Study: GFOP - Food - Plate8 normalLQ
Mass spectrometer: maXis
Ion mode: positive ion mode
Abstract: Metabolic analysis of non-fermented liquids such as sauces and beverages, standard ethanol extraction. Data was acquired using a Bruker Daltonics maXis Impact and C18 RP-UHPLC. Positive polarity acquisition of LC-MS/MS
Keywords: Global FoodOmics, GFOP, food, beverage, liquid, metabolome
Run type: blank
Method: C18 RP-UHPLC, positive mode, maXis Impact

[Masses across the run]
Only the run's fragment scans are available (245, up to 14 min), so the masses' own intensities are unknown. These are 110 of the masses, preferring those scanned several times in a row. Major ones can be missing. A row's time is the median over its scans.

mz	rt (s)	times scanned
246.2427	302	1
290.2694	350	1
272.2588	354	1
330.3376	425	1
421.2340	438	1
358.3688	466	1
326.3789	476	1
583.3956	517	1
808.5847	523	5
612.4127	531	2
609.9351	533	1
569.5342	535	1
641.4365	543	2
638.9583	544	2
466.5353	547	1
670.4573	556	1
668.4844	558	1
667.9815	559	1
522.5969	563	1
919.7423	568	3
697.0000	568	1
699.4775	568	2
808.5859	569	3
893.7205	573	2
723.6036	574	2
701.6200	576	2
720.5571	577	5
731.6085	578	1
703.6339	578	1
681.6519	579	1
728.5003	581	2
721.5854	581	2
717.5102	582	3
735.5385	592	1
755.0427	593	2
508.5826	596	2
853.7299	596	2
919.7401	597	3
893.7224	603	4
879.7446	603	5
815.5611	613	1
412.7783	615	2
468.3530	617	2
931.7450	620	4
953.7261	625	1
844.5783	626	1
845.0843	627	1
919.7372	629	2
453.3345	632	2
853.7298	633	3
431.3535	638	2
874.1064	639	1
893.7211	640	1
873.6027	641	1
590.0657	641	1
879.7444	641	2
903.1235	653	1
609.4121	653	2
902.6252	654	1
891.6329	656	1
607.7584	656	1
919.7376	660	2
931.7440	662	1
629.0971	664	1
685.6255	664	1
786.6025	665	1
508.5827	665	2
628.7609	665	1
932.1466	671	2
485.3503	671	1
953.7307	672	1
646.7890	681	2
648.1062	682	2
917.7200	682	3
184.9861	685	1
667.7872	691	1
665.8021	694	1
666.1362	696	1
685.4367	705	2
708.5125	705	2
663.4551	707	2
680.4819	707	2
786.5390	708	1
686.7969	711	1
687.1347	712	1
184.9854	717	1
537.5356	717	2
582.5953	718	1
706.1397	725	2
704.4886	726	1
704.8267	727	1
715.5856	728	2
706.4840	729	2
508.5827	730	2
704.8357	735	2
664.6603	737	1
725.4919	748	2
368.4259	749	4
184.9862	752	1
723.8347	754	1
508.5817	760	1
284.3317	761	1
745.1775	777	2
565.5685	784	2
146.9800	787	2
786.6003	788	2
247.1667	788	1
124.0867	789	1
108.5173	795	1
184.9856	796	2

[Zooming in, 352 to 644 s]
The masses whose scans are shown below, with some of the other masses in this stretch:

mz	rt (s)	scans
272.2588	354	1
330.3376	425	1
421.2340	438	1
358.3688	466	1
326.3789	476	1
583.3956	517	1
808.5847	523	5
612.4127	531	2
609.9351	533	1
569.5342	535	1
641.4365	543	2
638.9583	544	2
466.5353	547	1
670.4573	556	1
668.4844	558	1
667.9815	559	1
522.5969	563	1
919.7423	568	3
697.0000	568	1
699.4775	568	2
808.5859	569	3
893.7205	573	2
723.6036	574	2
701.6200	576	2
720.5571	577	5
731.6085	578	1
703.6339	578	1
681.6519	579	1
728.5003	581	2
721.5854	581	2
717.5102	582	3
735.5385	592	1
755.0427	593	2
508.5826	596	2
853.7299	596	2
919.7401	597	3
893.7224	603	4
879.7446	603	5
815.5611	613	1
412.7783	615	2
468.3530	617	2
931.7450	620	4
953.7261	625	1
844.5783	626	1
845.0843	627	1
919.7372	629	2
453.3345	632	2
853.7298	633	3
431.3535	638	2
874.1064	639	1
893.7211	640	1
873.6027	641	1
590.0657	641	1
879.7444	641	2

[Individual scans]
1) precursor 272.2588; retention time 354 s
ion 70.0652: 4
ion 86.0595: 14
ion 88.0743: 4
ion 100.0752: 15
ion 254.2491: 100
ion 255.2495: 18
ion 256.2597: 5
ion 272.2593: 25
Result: Tentative composition C16H34NO2+. A better scan would help confirm this.

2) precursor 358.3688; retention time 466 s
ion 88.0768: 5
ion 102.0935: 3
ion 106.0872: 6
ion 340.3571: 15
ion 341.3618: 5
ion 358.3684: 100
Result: Tentative composition C22H48NO2+. The call may need more than this one scan. Estimated probability 0.68.
Peaks: 340.3571: C22H46NO+ loss of H2O; 358.3684: C22H48NO2+ (precursor)

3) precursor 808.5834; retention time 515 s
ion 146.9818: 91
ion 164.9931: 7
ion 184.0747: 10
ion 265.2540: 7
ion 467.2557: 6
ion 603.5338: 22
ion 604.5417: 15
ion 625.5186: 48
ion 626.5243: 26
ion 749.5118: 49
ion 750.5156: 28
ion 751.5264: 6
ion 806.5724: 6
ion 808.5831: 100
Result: Ion C44H84NNaO8P+, likely [M+Na]+ of C44H84NO8P; structure open. Estimated probability 0.71. Class: Glycerophospholipids.
Peaks: 146.9818: C2H5NaO4P+; 164.9931: C2H7NaO5P+; 184.0747: C12H10NO+; 749.5118: C41H75NaO8P+ loss of C3H9N; 750.5156: C41H76NaO8P+•; 751.5264: C41H77NaO8P+ loss of C3H7N; 808.5831: C44H84NNaO8P+ (precursor)

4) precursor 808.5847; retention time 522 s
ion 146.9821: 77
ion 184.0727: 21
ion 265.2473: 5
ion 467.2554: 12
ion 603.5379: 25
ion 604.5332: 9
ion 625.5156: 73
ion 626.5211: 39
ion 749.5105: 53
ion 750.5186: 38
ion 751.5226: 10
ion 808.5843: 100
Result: Ion C44H84NNaO8P+, likely [M+Na]+ of C44H84NO8P; structure open. Estimated probability 0.71. Class: Glycerophospholipids.
Peaks: 146.9821: C2H5NaO4P+; 467.2554: C23H41NaO6P+; 603.5379: C42H69NO+•; 626.5211: C35H74NNaO4P+; 749.5105: C41H75NaO8P+ loss of C3H9N; 750.5186: C41H76NaO8P+•; 808.5843: C44H84NNaO8P+ (precursor)

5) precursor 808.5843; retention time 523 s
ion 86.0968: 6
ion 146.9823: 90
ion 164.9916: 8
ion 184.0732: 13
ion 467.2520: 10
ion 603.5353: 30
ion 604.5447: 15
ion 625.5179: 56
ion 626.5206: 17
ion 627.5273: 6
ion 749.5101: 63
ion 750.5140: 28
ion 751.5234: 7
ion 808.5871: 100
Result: Ion C44H84NNaO8P+, likely [M+Na]+ of C44H84NO8P; structure open. Estimated probability 0.71. Class: Glycerophospholipids.
Peaks: 86.0968: C5H12N+; 146.9823: C2H5NaO4P+; 164.9916: C2H7NaO5P+; 467.2520: C23H41NaO6P+; 603.5353: C39H71O4+; 749.5101: C41H75NaO8P+ loss of C3H9N; 751.5234: C41H77NaO8P+ loss of C3H7N; 808.5871: C44H84NNaO8P+ (precursor)

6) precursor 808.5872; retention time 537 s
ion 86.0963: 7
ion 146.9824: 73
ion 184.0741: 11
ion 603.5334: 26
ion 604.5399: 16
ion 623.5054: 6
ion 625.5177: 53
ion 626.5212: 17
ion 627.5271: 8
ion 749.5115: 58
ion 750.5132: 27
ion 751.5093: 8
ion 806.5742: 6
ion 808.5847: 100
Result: Ion C44H84NNaO8P+, likely [M+Na]+ of C44H84NO8P; structure open. Estimated probability 0.71. Class: Glycerophospholipids.
Peaks: 86.0963: C5H12N+; 146.9824: C2H5NaO4P+; 623.5054: C41H67O4+; 749.5115: C41H75NaO8P+ loss of C3H9N; 751.5093: C40H75NNaO8P+•; 808.5847: C44H84NNaO8P+ (precursor)

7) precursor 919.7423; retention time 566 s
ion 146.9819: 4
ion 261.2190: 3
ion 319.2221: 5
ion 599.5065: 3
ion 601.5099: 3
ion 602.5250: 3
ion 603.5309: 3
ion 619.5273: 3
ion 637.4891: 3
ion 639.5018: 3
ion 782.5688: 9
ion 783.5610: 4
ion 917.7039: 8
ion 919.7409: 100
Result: Tentative composition C57H100NaO7+. A better scan would help confirm this.

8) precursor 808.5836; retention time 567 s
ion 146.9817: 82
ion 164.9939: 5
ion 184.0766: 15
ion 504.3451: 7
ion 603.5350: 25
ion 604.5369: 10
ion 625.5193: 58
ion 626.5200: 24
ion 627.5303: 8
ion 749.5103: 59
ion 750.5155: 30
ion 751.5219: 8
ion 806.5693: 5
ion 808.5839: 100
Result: Ion formula C44H84NNaO8P+; adduct and structure open. Estimated probability 0.95. Class: Glycerophospholipids.
Peaks: 146.9817: C2H5NaO4P+; 184.0766: C12H10NO+; 504.3451: C26H51NO6P+; 627.5303: C39H72NaO4+; 749.5103: C41H75NaO8P+ loss of C3H9N; 750.5155: C41H76NaO8P+•; 751.5219: C41H77NaO8P+ loss of C3H7N; 808.5839: C44H84NNaO8P+ (precursor)

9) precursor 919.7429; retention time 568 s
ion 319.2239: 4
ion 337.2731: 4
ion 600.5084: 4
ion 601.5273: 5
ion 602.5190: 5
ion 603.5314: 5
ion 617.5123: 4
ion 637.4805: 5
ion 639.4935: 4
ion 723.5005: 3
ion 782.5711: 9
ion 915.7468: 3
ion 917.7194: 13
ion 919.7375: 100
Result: Tentative composition C57H100NaO7+. A better scan would help confirm this.

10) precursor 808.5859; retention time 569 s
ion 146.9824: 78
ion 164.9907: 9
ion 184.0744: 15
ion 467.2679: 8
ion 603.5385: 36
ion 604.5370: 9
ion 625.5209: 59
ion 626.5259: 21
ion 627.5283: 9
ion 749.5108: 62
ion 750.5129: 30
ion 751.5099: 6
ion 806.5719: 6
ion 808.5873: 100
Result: Ion formula C44H84NNaO8P+; adduct and structure open. Estimated probability 0.95. Class: Glycerophospholipids.
Peaks: 146.9824: C2H5NaO4P+; 603.5385: C42H69NO+•; 625.5209: C41H69O4+; 749.5108: C41H75NaO8P+ loss of C3H9N; 808.5873: C44H84NNaO8P+ (precursor)

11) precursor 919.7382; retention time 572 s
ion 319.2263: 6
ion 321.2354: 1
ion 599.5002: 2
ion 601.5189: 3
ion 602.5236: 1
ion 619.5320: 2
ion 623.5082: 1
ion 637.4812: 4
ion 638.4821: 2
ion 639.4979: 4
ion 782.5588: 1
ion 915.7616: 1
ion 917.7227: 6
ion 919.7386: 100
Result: Tentative composition C57H100NaO7+. Estimated probability 0.90. Class: Glycerolipids.
Peaks: 319.2263: C20H31O3+; 619.5320: C39H71O5+; 919.7386: C57H100NaO7+ (precursor)

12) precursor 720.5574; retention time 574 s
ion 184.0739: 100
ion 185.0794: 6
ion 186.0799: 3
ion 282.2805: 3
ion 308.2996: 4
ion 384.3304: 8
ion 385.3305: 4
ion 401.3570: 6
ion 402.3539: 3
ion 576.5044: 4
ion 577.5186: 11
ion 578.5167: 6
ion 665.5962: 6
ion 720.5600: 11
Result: Lipid: PC 31:0 (C39H78NO8P, [M+H]+).
Peaks: 184.0739: C5H15NO4P+; 385.3305: C23H45O4+; 577.5186: C37H69O4+; 578.5167: C36H68NO4+; 720.5600: C39H79NO8P+ (precursor)

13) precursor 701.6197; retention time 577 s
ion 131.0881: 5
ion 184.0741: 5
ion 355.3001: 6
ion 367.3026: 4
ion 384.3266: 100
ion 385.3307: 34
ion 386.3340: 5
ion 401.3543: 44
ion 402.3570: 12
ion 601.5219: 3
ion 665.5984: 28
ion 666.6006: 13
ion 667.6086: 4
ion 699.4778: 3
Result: Tentative composition C44H81N2O4+. Estimated probability 0.67. Class: Fatty Acyls.
Peaks: 355.3001: C25H39O+; 384.3266: C26H42NO+; 401.3543: C26H45N2O+; 665.5984: C44H77N2O2+ loss of 2 H2O
Ranked candidates for C44H80N2O4 [M+H]+: CCCCCCC(O)CCCCCCCCCCC(=O)NCc1cccc(CNC(=O)CCCCCCCCCCC(O)CCCCCC)c1: 0.28; CCCCCCC(O)CCCCCCCCCCC(=O)NCc1ccc(CNC(=O)CCCCCCCCCCC(O)CCCCCC)cc1: 0.17; CCCCCCCC(O)CCCCCCCCCC(=O)NCc1cccc(CNC(=O)CCCCCCCCCC(O)CCCCCCC)c1: 0.03; other: 0.52

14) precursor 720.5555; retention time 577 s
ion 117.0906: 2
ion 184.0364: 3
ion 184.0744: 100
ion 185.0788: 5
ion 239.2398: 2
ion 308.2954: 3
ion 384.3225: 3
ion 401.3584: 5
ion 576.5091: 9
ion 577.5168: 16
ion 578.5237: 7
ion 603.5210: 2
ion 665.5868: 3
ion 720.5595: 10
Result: [M+H]+ of PC 31:0, C39H78NO8P (rule-based lipid annotation).
Peaks: 576.5091: C33H71NO4P+; 577.5168: C37H69O4+; 578.5237: C33H73NO4P+; 720.5595: C39H79NO8P+ (precursor)

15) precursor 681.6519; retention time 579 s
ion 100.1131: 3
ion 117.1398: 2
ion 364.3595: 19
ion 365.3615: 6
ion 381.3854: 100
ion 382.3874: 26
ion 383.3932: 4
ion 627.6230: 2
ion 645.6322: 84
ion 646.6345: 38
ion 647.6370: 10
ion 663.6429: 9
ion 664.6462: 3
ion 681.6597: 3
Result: Tentatively CCCCCCC(O)CCCCCCCCCCC(=O)NCCCCCCNC(=O)CCCCCCCCCCC(O)CCCCCC or a related isomer (C42H84N2O4, [M+H]+). Estimated probability 0.51. Class: Fatty Acyls.
Peaks: 381.3854: C24H49N2O+; 645.6322: C42H81N2O2+ loss of 2 H2O; 663.6429: C42H83N2O3+ loss of H2O

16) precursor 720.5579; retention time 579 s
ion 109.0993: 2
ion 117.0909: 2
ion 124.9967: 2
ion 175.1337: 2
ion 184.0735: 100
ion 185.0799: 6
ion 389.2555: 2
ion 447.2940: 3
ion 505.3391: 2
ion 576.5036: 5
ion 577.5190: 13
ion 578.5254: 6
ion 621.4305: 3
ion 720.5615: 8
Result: Lipid: PC 31:0 (C39H78NO8P, [M+H]+). Sum composition; the individual chains are not resolved.
Peaks: 184.0735: C5H15NO4P+; 185.0799: C9H13O4+; 577.5190: C37H69O4+; 720.5615: C39H79NO8P+ (precursor)

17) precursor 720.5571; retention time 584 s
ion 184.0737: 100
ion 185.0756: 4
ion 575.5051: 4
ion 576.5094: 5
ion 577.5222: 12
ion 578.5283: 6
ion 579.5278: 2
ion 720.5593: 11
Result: [M+H]+ of PC 31:0, C39H78NO8P (rule-based lipid annotation).
Peaks: 184.0737: C5H15NO4P+; 576.5094: C33H71NO4P+; 578.5283: C33H73NO4P+; 720.5593: C39H79NO8P+ (precursor)

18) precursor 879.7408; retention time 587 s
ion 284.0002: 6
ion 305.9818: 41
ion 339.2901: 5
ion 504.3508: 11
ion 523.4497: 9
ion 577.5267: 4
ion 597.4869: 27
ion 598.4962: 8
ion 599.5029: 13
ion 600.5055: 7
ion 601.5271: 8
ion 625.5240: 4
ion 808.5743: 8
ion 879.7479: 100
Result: Ion formula C57H99O6+; adduct and structure open. A better scan would help confirm this.

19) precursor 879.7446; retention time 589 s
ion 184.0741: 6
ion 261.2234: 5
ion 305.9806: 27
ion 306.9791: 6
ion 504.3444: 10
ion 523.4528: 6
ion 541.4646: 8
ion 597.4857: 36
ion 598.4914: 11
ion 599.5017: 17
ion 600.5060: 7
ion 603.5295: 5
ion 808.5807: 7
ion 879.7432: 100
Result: Ion C57H99O6+, likely [M+H]+ of C57H98O6; structure open.

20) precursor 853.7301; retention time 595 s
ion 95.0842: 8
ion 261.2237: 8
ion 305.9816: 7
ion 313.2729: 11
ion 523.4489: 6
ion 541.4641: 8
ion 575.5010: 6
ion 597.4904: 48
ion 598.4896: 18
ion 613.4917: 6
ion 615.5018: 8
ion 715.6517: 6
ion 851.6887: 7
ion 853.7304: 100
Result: Tentative composition C55H97O6+.
Peaks: 313.2729: C19H37O3+; 523.4489: C36H59O2+; 541.4641: C36H61O3+; 575.5010: C37H67O4+; 597.4904: C39H65O4+; 853.7304: C55H97O6+ (precursor)

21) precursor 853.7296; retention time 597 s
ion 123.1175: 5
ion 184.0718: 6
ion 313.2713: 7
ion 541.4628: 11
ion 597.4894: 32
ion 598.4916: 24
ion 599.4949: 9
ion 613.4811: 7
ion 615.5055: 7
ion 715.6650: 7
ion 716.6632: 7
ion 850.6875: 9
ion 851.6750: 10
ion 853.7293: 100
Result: Tentative composition C55H97O6+.

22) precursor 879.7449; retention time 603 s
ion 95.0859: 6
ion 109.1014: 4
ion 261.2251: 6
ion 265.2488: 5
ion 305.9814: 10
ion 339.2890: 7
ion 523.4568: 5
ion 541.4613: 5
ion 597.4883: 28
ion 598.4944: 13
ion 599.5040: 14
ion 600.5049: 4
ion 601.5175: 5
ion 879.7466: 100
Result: Ion C57H99O6+, likely [M+H]+ of C57H98O6; structure open. Estimated probability 0.99. Class: Glycerolipids.
Peaks: 95.0859: C7H11+; 109.1014: C8H13+; 339.2890: C21H39O3+; 541.4613: C36H61O3+; 597.4883: C39H65O4+; 599.5040: C39H67O4+; 601.5175: C39H69O4+; 879.7466: C57H99O6+ (precursor)

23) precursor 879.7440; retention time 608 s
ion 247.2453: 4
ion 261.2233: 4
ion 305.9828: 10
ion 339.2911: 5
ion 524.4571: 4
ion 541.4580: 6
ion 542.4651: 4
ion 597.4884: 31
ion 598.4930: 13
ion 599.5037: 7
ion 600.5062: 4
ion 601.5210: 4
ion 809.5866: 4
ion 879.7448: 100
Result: Tentative composition C57H99O6+.
Peaks: 524.4571: C36H60O2+•; 597.4884: C39H65O4+; 599.5037: C39H67O4+; 601.5210: C39H69O4+; 879.7448: C57H99O6+ (precursor)

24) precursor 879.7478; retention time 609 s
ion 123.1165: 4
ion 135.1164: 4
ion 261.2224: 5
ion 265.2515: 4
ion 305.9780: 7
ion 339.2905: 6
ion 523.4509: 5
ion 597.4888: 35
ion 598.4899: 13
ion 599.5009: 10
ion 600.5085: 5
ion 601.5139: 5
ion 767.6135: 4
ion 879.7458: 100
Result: Tentative composition C57H99O6+.
Peaks: 123.1165: C9H15+; 135.1164: C10H15+; 261.2224: C18H29O+; 265.2515: C18H33O+; 339.2905: C21H39O3+; 523.4509: C36H59O2+; 597.4888: C39H65O4+; 599.5009: C39H67O4+; 600.5085: C39H68O4+•; 879.7458: C57H99O6+ (precursor)

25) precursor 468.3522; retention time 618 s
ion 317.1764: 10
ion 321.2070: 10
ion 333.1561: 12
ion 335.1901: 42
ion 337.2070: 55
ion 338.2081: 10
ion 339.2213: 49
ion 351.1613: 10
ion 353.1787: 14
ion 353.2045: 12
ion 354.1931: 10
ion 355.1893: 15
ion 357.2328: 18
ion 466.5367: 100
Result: No annotation.

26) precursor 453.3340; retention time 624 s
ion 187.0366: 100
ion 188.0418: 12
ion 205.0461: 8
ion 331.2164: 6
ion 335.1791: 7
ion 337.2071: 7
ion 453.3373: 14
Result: Tentative composition C28H46NaO3+. Estimated probability 0.58.
Peaks: 187.0366: C9H8NaO3+; 453.3373: C28H46NaO3+ (precursor)
Ranked candidates for C28H46O3 [M+Na]+: Cc1c(O)cc2c(c1C=O)OC(C)(CCCC(C)CCCC(C)CCCC(C)C)CC2: 0.11; Cc1cc(O)c(C=O)c2c1OC(C)(CCCC(C)CCCC(C)CCCC(C)C)CC2: 0.10; CC(=O)c1c(O)ccc2c1OC(C)(CCCC(C)CCCC(C)CCCC(C)C)CC2: 0.06; CC(=O)c1cc2c(cc1O)OC(C)(CCCC(C)CCCC(C)CCCC(C)C)CC2: 0.04; other: 0.69

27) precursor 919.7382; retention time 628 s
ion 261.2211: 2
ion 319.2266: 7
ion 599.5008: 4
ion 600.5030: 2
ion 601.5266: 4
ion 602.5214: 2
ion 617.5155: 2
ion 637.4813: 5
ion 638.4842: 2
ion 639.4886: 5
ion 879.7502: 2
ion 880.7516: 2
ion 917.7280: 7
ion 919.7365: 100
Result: Tentative composition C57H100NaO7+. Estimated probability 0.88. Class: Glycerolipids. A better scan would help confirm this.
Peaks: 261.2211: C18H29O+; 319.2266: C20H31O3+; 617.5155: C39H69O5+; 919.7365: C57H100NaO7+ (precursor)

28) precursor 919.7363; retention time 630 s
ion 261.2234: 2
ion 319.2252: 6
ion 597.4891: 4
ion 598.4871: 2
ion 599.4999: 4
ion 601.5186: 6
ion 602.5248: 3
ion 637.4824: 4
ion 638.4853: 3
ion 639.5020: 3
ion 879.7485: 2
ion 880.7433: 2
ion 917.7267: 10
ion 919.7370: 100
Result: Tentative composition C57H100NaO7+. Estimated probability 0.90. Class: Glycerolipids.
Peaks: 597.4891: C39H65O4+; 638.4853: C39H67NaO5+•; 919.7370: C57H100NaO7+ (precursor)

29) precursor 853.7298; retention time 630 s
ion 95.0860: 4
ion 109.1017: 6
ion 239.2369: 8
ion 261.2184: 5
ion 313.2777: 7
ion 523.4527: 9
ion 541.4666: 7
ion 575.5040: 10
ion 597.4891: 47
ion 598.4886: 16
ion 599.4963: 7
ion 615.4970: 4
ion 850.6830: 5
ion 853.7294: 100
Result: Ion C55H97O6+, likely [M+H]+ of C55H96O6; structure open. Estimated probability 0.85. Class: Glycerolipids.
Peaks: 95.0860: C7H11+; 109.1017: C8H13+; 239.2369: C16H31O+; 523.4527: C36H59O2+; 575.5040: C37H67O4+; 597.4891: C39H65O4+; 615.4970: C39H67O5+; 853.7294: C55H97O6+ (precursor)

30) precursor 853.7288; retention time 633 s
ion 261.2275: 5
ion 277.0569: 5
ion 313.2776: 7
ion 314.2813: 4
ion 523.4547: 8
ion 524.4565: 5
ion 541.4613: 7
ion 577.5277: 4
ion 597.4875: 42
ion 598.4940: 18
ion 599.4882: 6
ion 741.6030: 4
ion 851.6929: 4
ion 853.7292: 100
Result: Ion C55H97O6+, likely [M+H]+ of C55H96O6; structure open. Estimated probability 0.74. Class: Glycerolipids.
Peaks: 524.4565: C36H60O2+•; 541.4613: C36H61O3+; 597.4875: C39H65O4+; 598.4940: C39H66O4+•; 741.6030: C47H81O6+; 853.7292: C55H97O6+ (precursor)

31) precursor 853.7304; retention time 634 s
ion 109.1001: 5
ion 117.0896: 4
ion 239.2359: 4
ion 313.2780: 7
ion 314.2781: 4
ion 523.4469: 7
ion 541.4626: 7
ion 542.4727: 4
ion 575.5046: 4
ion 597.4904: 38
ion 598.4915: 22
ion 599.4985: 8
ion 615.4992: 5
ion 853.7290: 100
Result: Tentative composition C55H97O6+.
Peaks: 109.1001: C8H13+; 239.2359: C16H31O+; 541.4626: C36H61O3+; 575.5046: C37H67O4+; 597.4904: C39H65O4+; 615.4992: C39H67O5+; 853.7290: C55H97O6+ (precursor)

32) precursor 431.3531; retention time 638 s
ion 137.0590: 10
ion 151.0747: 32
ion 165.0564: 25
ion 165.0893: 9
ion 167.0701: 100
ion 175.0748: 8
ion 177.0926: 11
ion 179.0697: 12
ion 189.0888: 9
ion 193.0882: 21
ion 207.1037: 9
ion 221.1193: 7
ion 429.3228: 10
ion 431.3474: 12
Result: Tentative composition C28H47O3+. The call may need more than this one scan. Estimated probability 0.59.
Peaks: 137.0590: C8H9O2+; 151.0747: C9H11O2+; 167.0701: C9H11O3+; 175.0748: C11H11O2+; 179.0697: C10H11O3+; 431.3474: C28H47O3+ (precursor)

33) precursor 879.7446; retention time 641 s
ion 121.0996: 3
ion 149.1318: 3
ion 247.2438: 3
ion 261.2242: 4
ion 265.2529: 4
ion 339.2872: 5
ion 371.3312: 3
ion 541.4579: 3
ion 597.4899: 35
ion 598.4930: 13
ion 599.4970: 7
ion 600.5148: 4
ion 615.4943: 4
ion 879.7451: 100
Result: Tentative composition C57H99O6+.
Peaks: 149.1318: C11H17+; 265.2529: C18H33O+; 371.3312: C26H43O+; 597.4899: C39H65O4+; 879.7451: C57H99O6+ (precursor)

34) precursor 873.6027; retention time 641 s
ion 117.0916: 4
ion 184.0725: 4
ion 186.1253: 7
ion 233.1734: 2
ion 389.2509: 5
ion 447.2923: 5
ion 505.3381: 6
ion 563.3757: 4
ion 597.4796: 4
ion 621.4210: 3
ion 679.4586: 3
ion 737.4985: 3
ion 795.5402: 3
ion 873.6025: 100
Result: Small ions: 117.0916 C6H13O2+.

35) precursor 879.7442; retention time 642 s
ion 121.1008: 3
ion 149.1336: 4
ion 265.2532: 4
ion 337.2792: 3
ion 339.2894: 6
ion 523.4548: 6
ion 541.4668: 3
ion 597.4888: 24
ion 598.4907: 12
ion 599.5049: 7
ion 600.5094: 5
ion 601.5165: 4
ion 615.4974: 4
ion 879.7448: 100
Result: Tentative composition C57H99O6+.
Peaks: 121.1008: C9H13+; 265.2532: C18H33O+; 339.2894: C21H39O3+; 597.4888: C39H65O4+; 599.5049: C39H67O4+; 600.5094: C39H68O4+•; 601.5165: C39H69O4+; 615.4974: C39H67O5+; 879.7448: C57H99O6+ (precursor)

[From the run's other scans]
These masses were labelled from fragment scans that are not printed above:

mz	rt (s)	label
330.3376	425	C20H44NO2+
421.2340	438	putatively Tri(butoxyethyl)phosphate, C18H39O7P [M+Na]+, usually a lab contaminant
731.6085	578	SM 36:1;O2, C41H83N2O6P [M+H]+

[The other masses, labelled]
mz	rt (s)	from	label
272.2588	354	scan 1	tentatively C16H34NO2+
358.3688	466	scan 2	tentatively C22H48NO2+
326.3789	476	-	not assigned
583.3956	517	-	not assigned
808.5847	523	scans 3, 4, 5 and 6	probably C44H84NO8P [M+Na]+
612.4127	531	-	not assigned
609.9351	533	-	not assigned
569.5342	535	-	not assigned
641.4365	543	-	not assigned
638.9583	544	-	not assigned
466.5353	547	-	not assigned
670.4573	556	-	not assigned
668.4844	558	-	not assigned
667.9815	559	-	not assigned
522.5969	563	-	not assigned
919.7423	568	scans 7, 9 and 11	tentatively C57H100NaO7+
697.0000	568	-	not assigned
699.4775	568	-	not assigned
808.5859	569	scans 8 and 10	C44H84NNaO8P+
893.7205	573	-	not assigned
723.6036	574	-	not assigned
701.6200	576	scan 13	tentatively C44H81N2O4+
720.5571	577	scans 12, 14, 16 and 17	PC 31:0, C39H78NO8P [M+H]+
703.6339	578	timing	probably [M+Na]+ of the molecule that gives 681.6519 (C42H84N2O4), usually a lab contaminant
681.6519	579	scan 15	tentatively CCCCCCC(O)CCCCCCCCCCC(=O)NCCCCCCNC(=O)CCCCCCCCCCC(O)CCCCCC or an isomer, C42H84N2O4 [M+H]+, usually a lab contaminant
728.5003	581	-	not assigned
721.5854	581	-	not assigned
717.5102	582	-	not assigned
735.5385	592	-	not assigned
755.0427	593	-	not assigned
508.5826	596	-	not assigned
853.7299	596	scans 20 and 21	tentatively C55H97O6+
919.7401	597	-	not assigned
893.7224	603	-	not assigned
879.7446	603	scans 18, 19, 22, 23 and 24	probably C57H98O6 [M+H]+
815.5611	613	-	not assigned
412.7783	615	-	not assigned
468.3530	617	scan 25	not assigned
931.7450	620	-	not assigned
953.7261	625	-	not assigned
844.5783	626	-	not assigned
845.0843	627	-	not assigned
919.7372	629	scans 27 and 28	tentatively C57H100NaO7+
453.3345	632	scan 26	tentatively C28H46NaO3+
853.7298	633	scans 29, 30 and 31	probably C55H96O6 [M+H]+
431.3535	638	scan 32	tentatively C28H47O3+
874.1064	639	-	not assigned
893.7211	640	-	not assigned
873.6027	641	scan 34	not assigned
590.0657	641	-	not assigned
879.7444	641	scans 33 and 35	tentatively C57H99O6+

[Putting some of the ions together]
- At 579 s, 2 masses probably come from one molecule, tentatively CCCCCCC(O)CCCCCCCCCCC(=O)NCCCCCCNC(=O)CCCCCCCCCCC(O)CCCCCC or an isomer (C42H84N2O4), usually a lab contaminant: 681.6519 [M+H]+ and 703.6339 [M+Na]+.